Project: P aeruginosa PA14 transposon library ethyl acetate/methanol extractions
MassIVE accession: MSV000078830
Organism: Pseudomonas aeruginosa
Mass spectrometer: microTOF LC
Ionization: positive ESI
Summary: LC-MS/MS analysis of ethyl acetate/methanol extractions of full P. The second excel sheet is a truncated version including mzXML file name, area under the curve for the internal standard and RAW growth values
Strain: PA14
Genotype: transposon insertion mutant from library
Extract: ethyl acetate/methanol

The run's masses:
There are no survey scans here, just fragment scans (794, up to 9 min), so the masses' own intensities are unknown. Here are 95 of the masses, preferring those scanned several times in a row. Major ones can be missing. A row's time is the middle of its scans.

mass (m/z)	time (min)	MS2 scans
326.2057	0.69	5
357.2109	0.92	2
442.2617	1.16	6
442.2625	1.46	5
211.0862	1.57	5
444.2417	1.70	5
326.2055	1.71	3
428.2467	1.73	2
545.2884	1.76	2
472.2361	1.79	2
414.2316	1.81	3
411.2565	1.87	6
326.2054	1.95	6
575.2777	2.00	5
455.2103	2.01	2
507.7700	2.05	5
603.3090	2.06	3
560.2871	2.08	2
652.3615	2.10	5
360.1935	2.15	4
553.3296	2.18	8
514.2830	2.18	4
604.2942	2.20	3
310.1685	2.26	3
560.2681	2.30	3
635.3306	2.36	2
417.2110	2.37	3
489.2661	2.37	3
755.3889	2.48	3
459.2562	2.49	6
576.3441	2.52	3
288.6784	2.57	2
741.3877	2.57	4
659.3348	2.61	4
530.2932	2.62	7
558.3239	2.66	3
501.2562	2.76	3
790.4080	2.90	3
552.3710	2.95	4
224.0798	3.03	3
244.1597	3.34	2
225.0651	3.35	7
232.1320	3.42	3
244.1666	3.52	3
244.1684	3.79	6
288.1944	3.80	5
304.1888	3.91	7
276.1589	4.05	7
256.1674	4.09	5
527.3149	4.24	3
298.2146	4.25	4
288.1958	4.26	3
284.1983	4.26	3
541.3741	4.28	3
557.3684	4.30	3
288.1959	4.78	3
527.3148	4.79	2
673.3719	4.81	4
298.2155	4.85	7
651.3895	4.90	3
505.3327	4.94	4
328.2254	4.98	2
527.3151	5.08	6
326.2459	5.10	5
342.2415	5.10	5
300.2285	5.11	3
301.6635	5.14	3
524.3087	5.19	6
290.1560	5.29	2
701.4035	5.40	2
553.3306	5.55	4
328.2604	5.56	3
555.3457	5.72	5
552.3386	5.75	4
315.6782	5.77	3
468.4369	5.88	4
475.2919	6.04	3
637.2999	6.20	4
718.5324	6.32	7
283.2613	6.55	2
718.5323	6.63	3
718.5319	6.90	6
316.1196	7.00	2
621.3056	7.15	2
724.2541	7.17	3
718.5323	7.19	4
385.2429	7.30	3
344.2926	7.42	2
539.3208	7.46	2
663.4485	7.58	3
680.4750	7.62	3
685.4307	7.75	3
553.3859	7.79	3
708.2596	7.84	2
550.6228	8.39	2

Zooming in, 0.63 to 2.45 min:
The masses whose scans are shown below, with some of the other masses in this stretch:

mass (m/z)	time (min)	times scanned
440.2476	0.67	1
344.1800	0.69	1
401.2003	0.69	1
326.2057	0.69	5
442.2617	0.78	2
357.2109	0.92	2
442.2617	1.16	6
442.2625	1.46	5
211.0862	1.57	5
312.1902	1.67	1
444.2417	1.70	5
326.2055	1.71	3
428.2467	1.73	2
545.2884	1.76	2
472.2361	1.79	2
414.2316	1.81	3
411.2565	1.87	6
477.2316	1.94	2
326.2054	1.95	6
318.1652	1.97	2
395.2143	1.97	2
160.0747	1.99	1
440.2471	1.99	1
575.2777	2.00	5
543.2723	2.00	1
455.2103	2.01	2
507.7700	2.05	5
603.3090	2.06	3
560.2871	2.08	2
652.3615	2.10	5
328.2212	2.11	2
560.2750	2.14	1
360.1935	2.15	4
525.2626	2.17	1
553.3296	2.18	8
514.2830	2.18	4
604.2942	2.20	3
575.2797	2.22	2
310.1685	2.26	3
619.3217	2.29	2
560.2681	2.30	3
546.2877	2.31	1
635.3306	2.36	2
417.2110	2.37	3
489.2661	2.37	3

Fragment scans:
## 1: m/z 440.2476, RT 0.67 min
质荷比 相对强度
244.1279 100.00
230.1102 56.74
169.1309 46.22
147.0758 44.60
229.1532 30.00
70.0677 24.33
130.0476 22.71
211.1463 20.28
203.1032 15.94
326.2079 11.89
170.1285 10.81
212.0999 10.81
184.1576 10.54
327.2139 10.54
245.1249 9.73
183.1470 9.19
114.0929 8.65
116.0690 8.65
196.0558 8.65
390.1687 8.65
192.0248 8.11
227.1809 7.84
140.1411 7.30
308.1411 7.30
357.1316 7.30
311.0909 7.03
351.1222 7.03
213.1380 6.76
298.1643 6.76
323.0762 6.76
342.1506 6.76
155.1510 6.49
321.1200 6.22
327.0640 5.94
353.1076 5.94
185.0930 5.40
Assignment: Likely formula C20H33N5O6 ([M+H]+, ion C20H34N5O6+). A better scan would help confirm this.
Candidates for C20H33N5O6 [M+H]+, with the chance of each: CC(C)C(NC(=O)C1CCCN1)C(=O)N1CCCC1C(=O)NC(CCC(N)=O)C(=O)O (in silico), p=17%; something else, p=83%
Peak formulas, by exact mass: 326.2079: C16H28N3O4+; 308.1411: C18H18N3O2+; 298.1643: C15H24NO5+; 245.1249: C9H17N4O4+; 229.1532: C11H21N2O3+; 227.1809: C17H23+; 213.1380: C14H17N2+; 203.1032: C8H15N2O4+; 196.0558: C4H10N3O6+; 192.0248: C4H6N3O6+; 185.0930: C8H13N2O3+; 170.1285: C8H16N3O+; 147.0758: C5H11N2O3+; 114.0929: C6H12NO+

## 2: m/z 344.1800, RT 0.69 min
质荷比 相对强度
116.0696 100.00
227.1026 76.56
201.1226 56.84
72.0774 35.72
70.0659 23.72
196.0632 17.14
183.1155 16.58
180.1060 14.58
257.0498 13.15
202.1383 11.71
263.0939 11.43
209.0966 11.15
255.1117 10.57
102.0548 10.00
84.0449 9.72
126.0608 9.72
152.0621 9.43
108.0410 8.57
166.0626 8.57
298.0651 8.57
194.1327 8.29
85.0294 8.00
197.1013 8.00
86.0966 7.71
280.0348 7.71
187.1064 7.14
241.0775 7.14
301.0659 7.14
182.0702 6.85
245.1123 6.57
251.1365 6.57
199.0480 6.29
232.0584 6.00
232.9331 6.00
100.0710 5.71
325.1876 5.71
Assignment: Ion formula probably C15H26N3O6+. A better scan would help confirm this.
Candidates for C15H25N3O6 [M+H]+, with the chance of each: Glu-Val-Pro, CC(C)C(NC(=O)C(N)CCC(=O)O)C(=O)N1CCCC1C(=O)O, p=9%; Val-Glu-Pro, CC(C)C(N)C(=O)NC(CCC(=O)O)C(=O)N1CCCC1C(=O)O, p=8%; something else, p=83%
Peak formulas, by exact mass: 255.1117: C15H15N2O2+; 245.1123: C10H17N2O5+ (C5H9NO lost); 232.0584: C7H10N3O6+; 227.1026: C10H15N2O4+; 201.1226: C9H17N2O3+; 197.1013: C7H17O6+; 187.1064: C8H15N2O3+; 183.1155: C14H15+; 182.0702: C11H8N3+; 116.0696: C5H10NO2+; 102.0548: C4H8NO2+; 86.0966: C5H12N+; 85.0294: C4H5O2+; 84.0449: C4H6NO+; 70.0659: C4H8N+

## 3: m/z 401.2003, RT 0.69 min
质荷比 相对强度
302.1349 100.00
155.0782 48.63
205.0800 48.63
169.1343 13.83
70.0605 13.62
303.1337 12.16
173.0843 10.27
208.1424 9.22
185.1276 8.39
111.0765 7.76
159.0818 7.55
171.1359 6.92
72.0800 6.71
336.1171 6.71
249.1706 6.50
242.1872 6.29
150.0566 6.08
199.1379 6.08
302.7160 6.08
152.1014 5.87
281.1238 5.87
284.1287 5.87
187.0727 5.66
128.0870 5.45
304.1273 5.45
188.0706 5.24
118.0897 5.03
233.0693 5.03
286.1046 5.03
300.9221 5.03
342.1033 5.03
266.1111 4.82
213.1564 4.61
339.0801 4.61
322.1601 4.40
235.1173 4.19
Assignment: Ion formula probably C17H29N4O7+. A better scan would help confirm this.
Candidates for C17H28N4O7 [M+H]+, with the chance of each: CC(C)C(N)C(=O)N1CCCC1C(=O)NCC(=O)NC(CCC(=O)O)C(=O)O (in silico), p=13%; something else, p=87%
Peak formulas, by exact mass: 322.1601: C12H24N3O7+ (C5H5N lost); 304.1273: C15H18N3O4+; 303.1337: C16H19N2O4+; 302.1349: C12H20N3O6+ (C5H9NO lost); 281.1238: C12H17N4O4+; 242.1872: C12H24N3O2+; 205.0800: C7H13N2O5+; 188.0706: C11H10NO2+; 187.0727: C7H11N2O4+; 185.1276: C9H17N2O2+; 169.1343: C9H17N2O+; 159.0818: C11H11O+; 152.1014: C4H14N3O3+; 150.0566: C8H8NO2+; 72.0800: C4H10N+

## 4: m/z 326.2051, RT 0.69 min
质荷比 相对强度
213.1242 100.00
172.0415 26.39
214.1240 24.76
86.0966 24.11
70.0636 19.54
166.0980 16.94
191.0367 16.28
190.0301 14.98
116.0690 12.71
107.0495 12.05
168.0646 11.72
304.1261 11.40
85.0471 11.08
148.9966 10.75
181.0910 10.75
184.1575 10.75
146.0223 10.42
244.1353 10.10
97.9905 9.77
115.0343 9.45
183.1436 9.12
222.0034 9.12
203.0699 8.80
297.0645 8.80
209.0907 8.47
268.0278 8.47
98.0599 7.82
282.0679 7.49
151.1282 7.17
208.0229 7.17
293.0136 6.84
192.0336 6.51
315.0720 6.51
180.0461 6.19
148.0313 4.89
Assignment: Ion formula probably C16H28N3O4+.
Candidates for C16H27N3O4 [M+H]+, with the chance of each: Ile-Pro-Pro, CCC(C)C(N)C(=O)N1CCCC1C(=O)N1CCCC1C(=O)O, p=38%; Leu-Pro-Pro, CC(C)CC(N)C(=O)N1CCCC1C(=O)N1CCCC1C(=O)O, p=12%; something else, p=50%
Peak formulas, by exact mass: 244.1353: C15H18NO2+; 214.1240: C14H16NO+; 213.1242: C10H17N2O3+; 209.0907: C10H13N2O3+; 168.0646: C8H10NO3+; 166.0980: C8H12N3O+; 116.0690: C5H10NO2+; 107.0495: C7H7O+; 98.0599: C5H8NO+; 86.0966: C5H12N+; 70.0636: C4H8N+

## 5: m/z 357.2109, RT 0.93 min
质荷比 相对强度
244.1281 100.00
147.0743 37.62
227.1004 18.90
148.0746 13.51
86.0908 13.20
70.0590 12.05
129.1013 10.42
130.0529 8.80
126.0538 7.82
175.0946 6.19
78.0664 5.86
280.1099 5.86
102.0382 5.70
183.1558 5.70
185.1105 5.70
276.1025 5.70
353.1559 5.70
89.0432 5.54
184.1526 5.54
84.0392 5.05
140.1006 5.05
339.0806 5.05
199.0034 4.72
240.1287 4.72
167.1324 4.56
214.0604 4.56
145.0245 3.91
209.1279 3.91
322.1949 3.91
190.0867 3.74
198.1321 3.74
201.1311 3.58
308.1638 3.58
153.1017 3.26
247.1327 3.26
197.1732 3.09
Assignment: Likely formula C16H28N4O5 ([M+H]+, ion C16H29N4O5+). A better scan would help confirm this.
Candidates for C16H28N4O5 [M+H]+, with the chance of each: Ile-Pro-Gln, CCC(C)C(N)C(=O)N1CCCC1C(=O)NC(CCC(N)=O)C(=O)O, p=10%; Leu-Pro-Gln, CC(C)CC(N)C(=O)N1CCCC1C(=O)NC(CCC(N)=O)C(=O)O, p=7%; something else, p=83%
Peak formulas, by exact mass: 244.1281: C10H18N3O4+; 227.1004: C10H15N2O4+; 148.0746: C9H10NO+; 129.1013: C6H13N2O+; 126.0538: C6H8NO2+

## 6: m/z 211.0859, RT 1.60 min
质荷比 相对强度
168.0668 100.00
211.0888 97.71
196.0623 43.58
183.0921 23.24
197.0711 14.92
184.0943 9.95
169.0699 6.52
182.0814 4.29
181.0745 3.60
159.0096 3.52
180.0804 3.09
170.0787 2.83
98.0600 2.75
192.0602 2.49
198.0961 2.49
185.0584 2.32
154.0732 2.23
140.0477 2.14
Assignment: Likely Pyocyanin, C[n+]1c2ccccc2nc2c([O-])cccc21 (C13H10N2O, [M+H]+). Likely class: Diazanaphthalenes.
Candidates for C13H10N2O [M+H]+, with the chance of each: Pyocyanin, C[n+]1c2ccccc2nc2c([O-])cccc21, p=89%; something else, p=11%
Peak formulas, by exact mass: 211.0888: C13H11N2O+ precursor; 197.0711: C12H9N2O+ (CH2 lost); 183.0921: C12H11N2+ (CO lost)

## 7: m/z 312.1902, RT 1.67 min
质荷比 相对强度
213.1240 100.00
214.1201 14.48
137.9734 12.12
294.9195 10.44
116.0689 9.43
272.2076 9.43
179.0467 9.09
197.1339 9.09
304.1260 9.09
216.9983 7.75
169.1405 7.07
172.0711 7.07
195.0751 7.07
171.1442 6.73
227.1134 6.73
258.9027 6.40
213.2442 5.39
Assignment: Likely Val-pro-pro, CC(C)C(N)C(=O)N1CCCC1C(=O)N1CCCC1C(=O)O or a close isomer (C15H25N3O4, [M+H]+).
Peak formulas, by exact mass: 213.1240: C10H17N2O3+ (C5H9NO lost); 195.0751: C9H11N2O3+; 172.0711: C6H10N3O3+; 116.0689: C5H10NO2+

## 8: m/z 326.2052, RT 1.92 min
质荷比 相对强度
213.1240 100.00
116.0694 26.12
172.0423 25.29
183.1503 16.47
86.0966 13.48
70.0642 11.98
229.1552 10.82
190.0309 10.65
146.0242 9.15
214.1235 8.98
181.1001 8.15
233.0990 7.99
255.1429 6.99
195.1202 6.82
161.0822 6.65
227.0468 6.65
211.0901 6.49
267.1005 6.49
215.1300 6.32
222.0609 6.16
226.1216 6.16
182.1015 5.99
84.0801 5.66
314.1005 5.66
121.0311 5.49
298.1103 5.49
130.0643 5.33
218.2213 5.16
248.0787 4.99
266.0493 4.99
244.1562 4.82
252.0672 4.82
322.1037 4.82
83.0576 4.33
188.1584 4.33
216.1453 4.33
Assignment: Ion formula probably C16H28N3O4+.
Candidates for C16H27N3O4 [M+H]+, with the chance of each: Ile-Pro-Pro, CCC(C)C(N)C(=O)N1CCCC1C(=O)N1CCCC1C(=O)O, p=38%; Leu-Pro-Pro, CC(C)CC(N)C(=O)N1CCCC1C(=O)N1CCCC1C(=O)O, p=13%; something else, p=49%
Peak formulas, by exact mass: 244.1562: C12H22NO4+ (C4H6N2 lost); 229.1552: C11H21N2O3+ (C5H7NO lost); 226.1216: C15H16NO+; 214.1235: C14H16NO+; 213.1240: C10H17N2O3+; 183.1503: C10H19N2O+; 181.1001: C14H13+; 161.0822: C7H13O4+; 130.0643: C9H8N+; 116.0694: C5H10NO2+; 86.0966: C5H12N+; 84.0801: C5H10N+; 70.0642: C4H8N+

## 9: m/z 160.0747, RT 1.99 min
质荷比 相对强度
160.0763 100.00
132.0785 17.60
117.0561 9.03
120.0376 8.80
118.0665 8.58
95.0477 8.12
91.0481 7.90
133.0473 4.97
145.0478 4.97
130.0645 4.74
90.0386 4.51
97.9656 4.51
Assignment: Likely formula C10H9NO ([M+H]+, ion C10H10NO+).

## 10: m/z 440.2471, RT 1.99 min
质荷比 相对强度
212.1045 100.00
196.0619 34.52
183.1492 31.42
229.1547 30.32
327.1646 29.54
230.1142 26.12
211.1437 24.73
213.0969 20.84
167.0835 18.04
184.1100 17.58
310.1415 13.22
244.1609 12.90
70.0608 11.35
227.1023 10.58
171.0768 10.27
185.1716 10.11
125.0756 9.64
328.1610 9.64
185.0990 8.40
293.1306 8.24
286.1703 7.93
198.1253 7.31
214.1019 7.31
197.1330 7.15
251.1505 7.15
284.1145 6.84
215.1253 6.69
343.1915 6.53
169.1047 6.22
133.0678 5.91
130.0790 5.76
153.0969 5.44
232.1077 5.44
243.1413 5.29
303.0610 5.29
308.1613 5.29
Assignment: Likely formula C20H33N5O6 ([M+H]+, ion C20H34N5O6+). A better scan would help confirm this.
Peak formulas, by exact mass: 328.1610: C13H22N5O5+; 327.1646: C14H23N4O5+; 308.1613: C15H22N3O4+; 293.1306: C18H17N2O2+; 286.1703: C8H24N5O6+; 284.1145: C13H18NO6+; 232.1077: C12H14N3O2+; 230.1142: C9H16N3O4+; 229.1547: C11H21N2O3+; 227.1023: C10H15N2O4+; 213.0969: C8H13N4O3+; 211.1437: C11H19N2O2+; 197.1330: C15H17+; 183.1492: C10H19N2O+; 171.0768: C7H11N2O3+; 167.0835: C13H11+

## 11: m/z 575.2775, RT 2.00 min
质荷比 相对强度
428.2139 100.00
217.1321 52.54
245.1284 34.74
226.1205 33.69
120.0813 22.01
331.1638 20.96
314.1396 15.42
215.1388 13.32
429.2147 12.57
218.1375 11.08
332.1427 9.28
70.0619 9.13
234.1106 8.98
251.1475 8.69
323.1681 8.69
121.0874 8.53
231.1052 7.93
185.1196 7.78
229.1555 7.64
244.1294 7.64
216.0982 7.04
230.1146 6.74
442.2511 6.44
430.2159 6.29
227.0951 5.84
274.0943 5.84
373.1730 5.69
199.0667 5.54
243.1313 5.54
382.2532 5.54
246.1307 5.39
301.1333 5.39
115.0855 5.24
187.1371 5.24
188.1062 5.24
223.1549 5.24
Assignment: Likely NC(=O)CCC(NC(=O)C1CCCN1C(=O)C1CCCN1C(=O)C(N)Cc1ccccc1)C(=O)NC(CO)C(=O)O or a close isomer (C27H38N6O8, [M+H]+).
Peak formulas, by exact mass: 442.2511: C21H36N3O7+; 332.1427: C13H22N3O7+; 245.1284: C14H17N2O2+; 244.1294: C10H18N3O4+; 230.1146: C9H16N3O4+; 229.1555: C11H21N2O3+; 227.0951: C12H11N4O+; 216.0982: C8H14N3O4+; 215.1388: C10H19N2O3+; 188.1062: C12H14NO+; 120.0813: C8H10N+; 115.0855: C5H11N2O+

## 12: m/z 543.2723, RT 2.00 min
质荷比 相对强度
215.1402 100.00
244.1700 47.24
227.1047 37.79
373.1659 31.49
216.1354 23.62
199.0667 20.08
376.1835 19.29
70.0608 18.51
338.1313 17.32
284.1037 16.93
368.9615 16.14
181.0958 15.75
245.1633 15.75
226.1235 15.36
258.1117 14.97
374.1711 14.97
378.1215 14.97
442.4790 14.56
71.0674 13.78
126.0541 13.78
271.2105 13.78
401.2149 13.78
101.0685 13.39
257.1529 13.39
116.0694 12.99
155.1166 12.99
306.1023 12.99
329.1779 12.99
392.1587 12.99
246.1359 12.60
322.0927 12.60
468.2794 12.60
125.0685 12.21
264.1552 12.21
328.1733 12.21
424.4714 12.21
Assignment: Ion formula probably C24H39N4O10+. This ion alone may not settle the call.
Peak formulas, by exact mass: 373.1659: C21H25O6+; 322.0927: C15H16NO7+; 271.2105: C13H27N4O2+; 264.1552: C10H22N3O5+; 258.1117: C15H16NO3+; 257.1529: C17H21O2+; 244.1700: C16H22NO+; 226.1235: C15H16NO+; 216.1354: C9H18N3O3+; 215.1402: C10H19N2O3+; 181.0958: C9H13N2O2+; 155.1166: C8H15N2O+; 126.0541: C6H8NO2+

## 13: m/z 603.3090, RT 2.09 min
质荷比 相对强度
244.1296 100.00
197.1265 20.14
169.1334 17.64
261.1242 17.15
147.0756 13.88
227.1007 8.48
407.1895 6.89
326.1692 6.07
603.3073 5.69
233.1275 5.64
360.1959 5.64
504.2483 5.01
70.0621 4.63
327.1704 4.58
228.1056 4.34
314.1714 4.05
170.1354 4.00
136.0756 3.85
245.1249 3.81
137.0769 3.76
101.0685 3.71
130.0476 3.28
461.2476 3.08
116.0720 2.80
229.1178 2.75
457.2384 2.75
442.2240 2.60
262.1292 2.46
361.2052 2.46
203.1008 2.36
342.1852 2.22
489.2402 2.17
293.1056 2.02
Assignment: Likely CC(C)C(N)C(=O)N1CCCC1C(=O)NC(Cc1ccc(O)cc1)C(=O)N1CCCC1C(=O)NC(CCC(N)=O)C(=O)O or a close isomer (C29H42N6O8, [M+H]+). Likely class: Polypeptides.
Peak formulas, by exact mass: 603.3073: C29H43N6O8+ precursor; 504.2483: C24H34N5O7+ (C5H9NO lost); 244.1296: C10H18N3O4+; 233.1275: C13H17N2O2+; 228.1056: C7H18NO7+; 169.1334: C9H17N2O+; 147.0756: C5H11N2O3+

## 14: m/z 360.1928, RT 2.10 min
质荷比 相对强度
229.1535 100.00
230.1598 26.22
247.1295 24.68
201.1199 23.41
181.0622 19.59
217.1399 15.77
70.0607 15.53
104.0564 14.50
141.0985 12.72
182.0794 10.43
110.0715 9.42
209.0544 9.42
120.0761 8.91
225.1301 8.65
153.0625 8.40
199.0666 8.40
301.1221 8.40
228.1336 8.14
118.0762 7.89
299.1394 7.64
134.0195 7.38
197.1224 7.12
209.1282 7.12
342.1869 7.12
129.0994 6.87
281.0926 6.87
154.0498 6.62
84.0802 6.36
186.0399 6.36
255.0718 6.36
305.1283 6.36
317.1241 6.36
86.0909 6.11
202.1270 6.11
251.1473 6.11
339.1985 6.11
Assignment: Ion formula probably C16H30N3O4S+. A better scan would help confirm this.
Candidates for C16H29N3O4S [M+H]+, with the chance of each: Met-Pro-Ile, CCC(C)C(NC(=O)C1CCCN1C(=O)C(N)CCSC)C(=O)O, p=11%; CSCCC(N)C(=O)N1CCC(C(=O)NC(C(=O)O)C(C)C)CC1, p=8%; Met-Pro-Leu, CSCCC(N)C(=O)N1CCCC1C(=O)NC(CC(C)C)C(=O)O, p=7%; something else, p=74%
Peak formulas, by exact mass: 342.1869: C16H28N3O3S+ (H2O lost); 301.1221: C13H21N2O4S+ (C3H9N lost); 299.1394: C14H23N2O3S+ (C2H7NO lost); 251.1473: C15H23OS+; 229.1535: C11H21N2O3+; 228.1336: C10H18N3O3+; 225.1301: C13H21OS+; 209.1282: C11H17N2O2+; 202.1270: C10H20NOS+; 182.0794: C9H12NO3+; 154.0498: C7H8NO3+; 120.0761: C3H10N3O2+; 110.0715: C5H8N3+; 84.0802: C5H10N+

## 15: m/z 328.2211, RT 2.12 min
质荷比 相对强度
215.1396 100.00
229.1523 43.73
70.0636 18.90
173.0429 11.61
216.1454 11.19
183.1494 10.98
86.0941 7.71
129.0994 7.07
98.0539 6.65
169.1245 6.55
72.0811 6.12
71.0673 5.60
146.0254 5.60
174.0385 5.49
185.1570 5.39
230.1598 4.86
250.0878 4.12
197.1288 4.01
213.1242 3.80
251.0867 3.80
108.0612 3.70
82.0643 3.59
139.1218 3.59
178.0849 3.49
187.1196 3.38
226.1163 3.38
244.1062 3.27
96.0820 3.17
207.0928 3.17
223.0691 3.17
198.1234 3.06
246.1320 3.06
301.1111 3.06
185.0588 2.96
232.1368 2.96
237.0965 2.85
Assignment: [M+H]+ of C16H29N3O4; a weak lead is Ile-Pro-Val, CCC(C)C(N)C(=O)N1CCCC1C(=O)NC(C(=O)O)C(C)C or something close to it. A better scan would help confirm this.
Candidates for C16H29N3O4 [M+H]+, with the chance of each: Ile-Pro-Val, CCC(C)C(N)C(=O)N1CCCC1C(=O)NC(C(=O)O)C(C)C, p=22%; Leu-Pro-Val, CC(C)CC(N)C(=O)N1CCCC1C(=O)NC(C(=O)O)C(C)C, p=10%; something else, p=68%
Peak formulas, by exact mass: 229.1523: C11H21N2O3+ (C5H9NO lost); 215.1396: C10H19N2O3+; 197.1288: C10H17N2O2+; 183.1494: C10H19N2O+; 72.0811: C4H10N+; 70.0636: C4H8N+

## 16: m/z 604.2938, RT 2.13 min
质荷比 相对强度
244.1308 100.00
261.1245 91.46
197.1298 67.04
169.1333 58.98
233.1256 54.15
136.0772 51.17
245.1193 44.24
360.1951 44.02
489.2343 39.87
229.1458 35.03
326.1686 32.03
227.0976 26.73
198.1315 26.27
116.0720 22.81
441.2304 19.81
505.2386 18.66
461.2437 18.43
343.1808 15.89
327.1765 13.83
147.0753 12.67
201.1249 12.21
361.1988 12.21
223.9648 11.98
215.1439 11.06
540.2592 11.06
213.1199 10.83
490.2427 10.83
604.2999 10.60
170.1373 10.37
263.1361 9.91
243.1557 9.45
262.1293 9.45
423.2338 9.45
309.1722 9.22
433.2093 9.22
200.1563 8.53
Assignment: Ion formula probably C29H42N5O9+.
Candidates for C29H41N5O9 [M+H]+, with the chance of each: beta-casochemotide-1, CC(C)C(NC(=O)C1CCCN1C(=O)C(N)Cc1ccc(O)cc1)C(=O)NC(CCC(=O)O)C(=O)N1CCCC1C(=O)O, p=38%; something else, p=62%
Peak formulas, by exact mass: 604.2999: C29H42N5O9+ precursor; 489.2343: C24H33N4O7+; 343.1808: C11H27N4O8+; 233.1256: C8H17N4O4+; 227.0976: C5H15N4O6+; 215.1439: C15H19O+; 213.1199: C5H17N4O5+; 201.1249: C9H17N2O3+; 197.1298: C10H17N2O2+; 169.1333: C9H17N2O+; 147.0753: C5H11N2O3+; 136.0772: C8H10NO+; 116.0720: C5H10NO2+

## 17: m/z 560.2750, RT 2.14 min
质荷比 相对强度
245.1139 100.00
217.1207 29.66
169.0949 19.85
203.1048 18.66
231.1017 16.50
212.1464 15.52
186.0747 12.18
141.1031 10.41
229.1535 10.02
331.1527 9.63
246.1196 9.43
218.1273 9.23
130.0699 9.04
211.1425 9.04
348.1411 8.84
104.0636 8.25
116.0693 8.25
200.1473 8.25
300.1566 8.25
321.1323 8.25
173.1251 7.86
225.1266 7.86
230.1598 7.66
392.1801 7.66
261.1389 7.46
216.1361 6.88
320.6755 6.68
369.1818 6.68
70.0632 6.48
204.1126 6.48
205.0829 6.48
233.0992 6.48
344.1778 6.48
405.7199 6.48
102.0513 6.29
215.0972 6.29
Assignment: Likely CC(N)C(=O)N1CCCC1C(=O)NC(Cc1ccccc1)C(=O)N1CCCC1C(=O)NC(CCC(=O)O)C(=O)O or a close isomer (C27H37N5O8, [M+H]+). A better scan would help confirm this.
Peak formulas, by exact mass: 261.1389: C18H17N2+; 245.1139: C10H17N2O5+; 233.0992: C10H17O6+; 231.1017: C14H15O3+; 230.1598: C9H20N5O2+; 229.1535: C11H21N2O3+; 225.1266: C16H17O+; 215.0972: C4H15N4O6+; 205.0829: C7H13N2O5+; 204.1126: C11H14N3O+; 141.1031: C7H13N2O+; 70.0632: C4H8N+

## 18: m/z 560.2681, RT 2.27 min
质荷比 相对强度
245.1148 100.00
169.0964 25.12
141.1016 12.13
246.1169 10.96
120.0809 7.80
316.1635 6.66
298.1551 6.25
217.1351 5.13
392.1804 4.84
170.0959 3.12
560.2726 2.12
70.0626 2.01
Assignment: Likely CC(N)C(=O)N1CCCC1C(=O)NC(Cc1ccccc1)C(=O)N1CCCC1C(=O)NC(CCC(=O)O)C(=O)O or a close isomer (C27H37N5O8, [M+H]+). Likely class: Polypeptides.
Peak formulas, by exact mass: 560.2726: C27H38N5O8+ precursor; 298.1551: C17H20N3O2+; 217.1351: C13H17N2O+; 169.0964: C8H13N2O2+; 141.1016: C7H13N2O+; 120.0809: C8H10N+

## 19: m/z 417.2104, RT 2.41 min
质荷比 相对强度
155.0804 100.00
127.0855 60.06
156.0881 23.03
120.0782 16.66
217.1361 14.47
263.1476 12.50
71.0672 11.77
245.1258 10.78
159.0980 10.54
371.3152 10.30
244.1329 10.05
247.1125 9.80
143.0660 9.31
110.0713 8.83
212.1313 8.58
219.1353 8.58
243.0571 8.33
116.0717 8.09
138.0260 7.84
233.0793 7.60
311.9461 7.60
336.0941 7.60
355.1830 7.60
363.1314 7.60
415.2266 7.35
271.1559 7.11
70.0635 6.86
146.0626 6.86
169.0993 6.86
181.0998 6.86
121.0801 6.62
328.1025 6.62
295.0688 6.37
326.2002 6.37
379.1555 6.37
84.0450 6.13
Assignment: Likely formula C21H28N4O5 ([M+H]+, ion C21H29N4O5+). Likely class: Polypeptides. A better scan would help confirm this.
Candidates for C21H28N4O5 [M+H]+, with the chance of each: NCC(=O)N1CCCC1C(=O)NC(Cc1ccccc1)C(=O)N1CCCC1C(=O)O (in silico), p=12%; something else, p=88%
Peak formulas, by exact mass: 271.1559: C15H19N4O+; 247.1125: C18H15O+; 244.1329: C15H18NO2+; 233.0793: C13H13O4+; 181.0998: C14H13+; 169.0993: C13H13+; 155.0804: C7H11N2O2+; 127.0855: C6H11N2O+; 116.0717: C5H10NO2+; 110.0713: C5H8N3+; 84.0450: C4H6NO+; 70.0635: C4H8N+

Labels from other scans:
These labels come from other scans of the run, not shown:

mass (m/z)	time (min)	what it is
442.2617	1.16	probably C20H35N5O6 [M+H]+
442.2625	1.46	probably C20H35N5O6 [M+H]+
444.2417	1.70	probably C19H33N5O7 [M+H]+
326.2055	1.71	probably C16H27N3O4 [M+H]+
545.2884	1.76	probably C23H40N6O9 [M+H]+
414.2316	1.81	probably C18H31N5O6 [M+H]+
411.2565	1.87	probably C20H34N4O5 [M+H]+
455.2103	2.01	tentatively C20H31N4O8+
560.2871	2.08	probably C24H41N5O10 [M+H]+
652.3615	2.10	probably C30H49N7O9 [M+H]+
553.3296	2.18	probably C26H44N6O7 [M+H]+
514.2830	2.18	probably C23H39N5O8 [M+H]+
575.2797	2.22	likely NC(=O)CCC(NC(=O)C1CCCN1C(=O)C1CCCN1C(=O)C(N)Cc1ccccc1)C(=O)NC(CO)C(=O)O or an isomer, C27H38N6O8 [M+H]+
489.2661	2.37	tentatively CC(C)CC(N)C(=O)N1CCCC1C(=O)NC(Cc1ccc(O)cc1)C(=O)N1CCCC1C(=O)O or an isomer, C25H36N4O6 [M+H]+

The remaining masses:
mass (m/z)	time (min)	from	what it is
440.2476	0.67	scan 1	probably C20H33N5O6 [M+H]+
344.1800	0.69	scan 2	tentatively C15H26N3O6+
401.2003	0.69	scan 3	tentatively C17H29N4O7+
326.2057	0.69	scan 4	tentatively C16H28N3O4+
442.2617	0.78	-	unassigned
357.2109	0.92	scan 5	probably C16H28N4O5 [M+H]+
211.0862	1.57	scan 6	likely Pyocyanin, C13H10N2O [M+H]+
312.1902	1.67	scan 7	likely Val-pro-pro or an isomer, C15H25N3O4 [M+H]+
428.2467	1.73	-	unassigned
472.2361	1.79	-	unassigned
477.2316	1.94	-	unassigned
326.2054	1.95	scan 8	tentatively C16H28N3O4+
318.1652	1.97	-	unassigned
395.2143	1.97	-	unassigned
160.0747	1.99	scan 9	probably C10H9NO [M+H]+
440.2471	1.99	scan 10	probably C20H33N5O6 [M+H]+
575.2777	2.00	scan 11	likely NC(=O)CCC(NC(=O)C1CCCN1C(=O)C1CCCN1C(=O)C(N)Cc1ccccc1)C(=O)NC(CO)C(=O)O or an isomer, C27H38N6O8 [M+H]+
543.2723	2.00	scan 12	tentatively C24H39N4O10+
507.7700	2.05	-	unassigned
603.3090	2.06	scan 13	likely CC(C)C(N)C(=O)N1CCCC1C(=O)NC(Cc1ccc(O)cc1)C(=O)N1CCCC1C(=O)NC(CCC(N)=O)C(=O)O or an isomer, C29H42N6O8 [M+H]+
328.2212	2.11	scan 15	tentatively Ile-Pro-Val or an isomer, C16H29N3O4 [M+H]+
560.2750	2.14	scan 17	likely CC(N)C(=O)N1CCCC1C(=O)NC(Cc1ccccc1)C(=O)N1CCCC1C(=O)NC(CCC(=O)O)C(=O)O or an isomer, C27H37N5O8 [M+H]+
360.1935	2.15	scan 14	tentatively C16H30N3O4S+
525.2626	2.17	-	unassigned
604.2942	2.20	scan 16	tentatively C29H42N5O9+
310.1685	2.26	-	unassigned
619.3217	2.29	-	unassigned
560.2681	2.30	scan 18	likely CC(N)C(=O)N1CCCC1C(=O)NC(Cc1ccccc1)C(=O)N1CCCC1C(=O)NC(CCC(=O)O)C(=O)O or an isomer, C27H37N5O8 [M+H]+
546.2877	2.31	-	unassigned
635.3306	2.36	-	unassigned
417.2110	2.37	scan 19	probably C21H28N4O5 [M+H]+